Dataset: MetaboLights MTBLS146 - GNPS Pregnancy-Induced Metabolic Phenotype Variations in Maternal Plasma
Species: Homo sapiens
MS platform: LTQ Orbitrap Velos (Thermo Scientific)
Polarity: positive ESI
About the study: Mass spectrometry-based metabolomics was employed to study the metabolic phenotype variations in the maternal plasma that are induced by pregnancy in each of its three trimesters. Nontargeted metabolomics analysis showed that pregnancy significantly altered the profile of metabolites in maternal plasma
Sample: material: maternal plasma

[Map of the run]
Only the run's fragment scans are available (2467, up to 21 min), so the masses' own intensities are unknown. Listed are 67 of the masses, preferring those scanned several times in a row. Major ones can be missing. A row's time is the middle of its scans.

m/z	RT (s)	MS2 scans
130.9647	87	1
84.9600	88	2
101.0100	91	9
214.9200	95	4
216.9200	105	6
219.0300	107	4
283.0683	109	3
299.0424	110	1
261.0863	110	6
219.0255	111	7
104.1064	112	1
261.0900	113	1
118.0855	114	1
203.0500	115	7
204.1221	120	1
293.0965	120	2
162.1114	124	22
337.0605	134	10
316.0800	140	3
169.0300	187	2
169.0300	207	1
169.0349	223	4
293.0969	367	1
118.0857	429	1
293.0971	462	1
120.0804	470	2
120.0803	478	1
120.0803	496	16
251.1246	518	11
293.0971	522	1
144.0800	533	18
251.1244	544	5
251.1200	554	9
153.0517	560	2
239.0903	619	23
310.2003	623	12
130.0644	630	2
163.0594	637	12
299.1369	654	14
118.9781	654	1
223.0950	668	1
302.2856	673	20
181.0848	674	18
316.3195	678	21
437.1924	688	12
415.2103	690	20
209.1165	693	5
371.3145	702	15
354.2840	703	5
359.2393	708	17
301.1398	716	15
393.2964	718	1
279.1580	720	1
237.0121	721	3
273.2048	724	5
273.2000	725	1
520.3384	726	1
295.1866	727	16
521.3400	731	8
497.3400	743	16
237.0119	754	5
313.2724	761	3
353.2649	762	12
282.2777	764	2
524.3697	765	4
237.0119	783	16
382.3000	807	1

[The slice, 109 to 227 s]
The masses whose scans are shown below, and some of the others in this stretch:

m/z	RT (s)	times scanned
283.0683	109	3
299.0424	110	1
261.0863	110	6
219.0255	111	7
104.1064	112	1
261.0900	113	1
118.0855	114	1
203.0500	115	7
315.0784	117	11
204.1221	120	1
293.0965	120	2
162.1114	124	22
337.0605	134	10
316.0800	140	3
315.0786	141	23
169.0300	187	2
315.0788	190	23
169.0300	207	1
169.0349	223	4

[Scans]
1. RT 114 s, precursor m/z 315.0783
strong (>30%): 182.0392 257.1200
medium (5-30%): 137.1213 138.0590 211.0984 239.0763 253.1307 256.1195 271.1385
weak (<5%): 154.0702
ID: Best ion formula, uncertain: C10H16N2NaO8+. This scan alone may not settle the call. Some main peaks are unassigned, so the spectrum may be mixed.

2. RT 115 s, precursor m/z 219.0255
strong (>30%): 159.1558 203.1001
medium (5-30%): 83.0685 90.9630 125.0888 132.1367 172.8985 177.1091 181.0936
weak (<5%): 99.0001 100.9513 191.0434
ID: Reads as inorganic or metal-containing ion. This scan alone may not settle the call.

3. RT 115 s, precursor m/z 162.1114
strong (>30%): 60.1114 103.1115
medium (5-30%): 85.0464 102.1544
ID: Best ion formula, uncertain: C7H16NO3+. Some main peaks are unassigned, so the spectrum may be mixed.

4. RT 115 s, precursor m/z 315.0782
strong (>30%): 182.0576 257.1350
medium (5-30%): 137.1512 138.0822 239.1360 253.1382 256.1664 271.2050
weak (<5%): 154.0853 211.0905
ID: Best ion formula, uncertain: C10H16N2NaO8+. This scan alone may not settle the call. Some main peaks are unassigned, so the spectrum may be mixed.

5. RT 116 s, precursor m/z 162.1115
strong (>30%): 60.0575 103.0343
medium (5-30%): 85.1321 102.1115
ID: Best ion formula, uncertain: C7H16NO3+. This scan alone may not settle the call.

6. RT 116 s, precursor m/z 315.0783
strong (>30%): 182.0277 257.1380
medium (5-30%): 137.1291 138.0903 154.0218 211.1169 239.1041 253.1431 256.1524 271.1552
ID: Best ion formula, uncertain: C10H16N2NaO8+. This scan alone may not settle the call. Some main peaks are unassigned, so the spectrum may be mixed.

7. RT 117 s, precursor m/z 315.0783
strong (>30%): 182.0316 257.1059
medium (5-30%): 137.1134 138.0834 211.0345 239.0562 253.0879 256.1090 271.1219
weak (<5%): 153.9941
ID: Best ion formula, uncertain: C10H16N2NaO8+. This scan alone may not settle the call. Some main peaks are unassigned, so the spectrum may be mixed.

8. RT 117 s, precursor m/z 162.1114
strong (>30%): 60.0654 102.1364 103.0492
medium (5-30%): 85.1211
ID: Best ion formula, uncertain: C7H16NO3+. This scan alone may not settle the call. Some main peaks are unassigned, so the spectrum may be mixed.

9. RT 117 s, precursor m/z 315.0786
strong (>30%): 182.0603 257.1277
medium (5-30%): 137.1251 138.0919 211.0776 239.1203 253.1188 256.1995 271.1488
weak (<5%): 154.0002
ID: Ion formula C10H16N2NaO8+; adduct and structure open. This scan alone may not settle the call. Some main peaks are unassigned, so the spectrum may be mixed.

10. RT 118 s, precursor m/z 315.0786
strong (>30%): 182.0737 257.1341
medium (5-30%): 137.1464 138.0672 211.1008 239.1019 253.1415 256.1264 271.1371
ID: Ion formula C10H16N2NaO8+; adduct and structure open. This scan alone may not settle the call. Some main peaks are unassigned, so the spectrum may be mixed.

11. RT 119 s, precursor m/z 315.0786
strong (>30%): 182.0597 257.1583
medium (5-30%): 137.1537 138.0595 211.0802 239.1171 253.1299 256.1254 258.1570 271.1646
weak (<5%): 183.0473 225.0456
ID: Best ion formula, uncertain: C10H16N2NaO8+. This scan alone may not settle the call. Some main peaks are unassigned, so the spectrum may be mixed.

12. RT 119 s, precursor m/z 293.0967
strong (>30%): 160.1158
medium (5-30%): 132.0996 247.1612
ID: Ion formula C10H17N2O8+; adduct and structure open. This scan alone may not settle the call. Some main peaks are unassigned, so the spectrum may be mixed.

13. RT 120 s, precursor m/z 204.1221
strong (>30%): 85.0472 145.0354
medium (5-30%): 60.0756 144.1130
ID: Ion formula C9H18NO4+; adduct and structure open. This scan alone may not settle the call. Some main peaks are unassigned, so the spectrum may be mixed.

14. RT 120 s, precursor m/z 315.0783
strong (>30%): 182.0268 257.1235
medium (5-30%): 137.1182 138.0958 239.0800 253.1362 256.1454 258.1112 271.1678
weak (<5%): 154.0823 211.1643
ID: Best ion formula, uncertain: C10H16N2NaO8+. This scan alone may not settle the call. Some main peaks are unassigned, so the spectrum may be mixed.

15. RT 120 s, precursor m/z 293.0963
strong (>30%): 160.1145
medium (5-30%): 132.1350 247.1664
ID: Ion formula C10H17N2O8+; adduct and structure open. This scan alone may not settle the call. Some main peaks are unassigned, so the spectrum may be mixed.

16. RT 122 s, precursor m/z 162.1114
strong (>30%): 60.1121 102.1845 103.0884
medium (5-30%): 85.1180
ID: Best ion formula, uncertain: C7H16NO3+. This scan alone may not settle the call. Some main peaks are unassigned, so the spectrum may be mixed.

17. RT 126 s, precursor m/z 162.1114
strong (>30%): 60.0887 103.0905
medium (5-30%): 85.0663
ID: Ion formula C7H16NO3+; adduct and structure open. This scan alone may not settle the call. Some main peaks are unassigned, so the spectrum may be mixed.

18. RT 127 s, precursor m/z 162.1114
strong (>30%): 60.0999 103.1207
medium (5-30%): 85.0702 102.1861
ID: Best ion formula, uncertain: C7H16NO3+. This ion alone may not settle the call. Some main peaks are unassigned, so the spectrum may be mixed.

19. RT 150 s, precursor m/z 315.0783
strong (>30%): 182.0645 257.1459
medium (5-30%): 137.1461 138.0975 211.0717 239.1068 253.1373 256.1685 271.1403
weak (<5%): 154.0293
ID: Best ion formula, uncertain: C10H16N2NaO8+. This scan alone may not settle the call. Some main peaks are unassigned, so the spectrum may be mixed.

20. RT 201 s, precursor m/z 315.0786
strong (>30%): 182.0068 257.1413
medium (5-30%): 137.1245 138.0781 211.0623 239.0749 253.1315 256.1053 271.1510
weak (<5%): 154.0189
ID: Best ion formula, uncertain: C10H16N2NaO8+. This scan alone may not settle the call. Some main peaks are unassigned, so the spectrum may be mixed.

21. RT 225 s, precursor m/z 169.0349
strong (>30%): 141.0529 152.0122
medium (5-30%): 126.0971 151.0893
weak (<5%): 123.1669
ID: Best ion formula, uncertain: C5H5N4O3+. This scan alone may not settle the call. Some main peaks are unassigned, so the spectrum may be mixed.

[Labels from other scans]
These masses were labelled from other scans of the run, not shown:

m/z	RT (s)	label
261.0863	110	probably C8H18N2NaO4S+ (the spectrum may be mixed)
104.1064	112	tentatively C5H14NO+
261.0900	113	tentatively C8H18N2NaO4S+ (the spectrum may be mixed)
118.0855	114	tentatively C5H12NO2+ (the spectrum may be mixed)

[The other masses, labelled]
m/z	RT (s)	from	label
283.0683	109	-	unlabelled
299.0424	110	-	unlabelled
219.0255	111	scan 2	probably an inorganic or metal-containing ion
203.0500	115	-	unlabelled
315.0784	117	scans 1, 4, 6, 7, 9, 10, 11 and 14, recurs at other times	tentatively C10H16N2NaO8+ (the spectrum may be mixed) (perhaps background, or a peak's tail)
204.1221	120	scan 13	probably C9H18NO4+ (the spectrum may be mixed)
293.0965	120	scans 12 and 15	probably C10H17N2O8+ (the spectrum may be mixed)
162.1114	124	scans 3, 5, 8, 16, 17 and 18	tentatively C7H16NO3+ (the spectrum may be mixed)
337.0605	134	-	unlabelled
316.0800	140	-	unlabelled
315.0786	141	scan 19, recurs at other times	tentatively C10H16N2NaO8+ (the spectrum may be mixed) (perhaps background, or a peak's tail)
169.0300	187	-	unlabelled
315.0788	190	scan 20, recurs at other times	tentatively C10H16N2NaO8+ (the spectrum may be mixed) (perhaps background, or a peak's tail)
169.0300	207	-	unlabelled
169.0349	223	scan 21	tentatively C5H5N4O3+ (the spectrum may be mixed)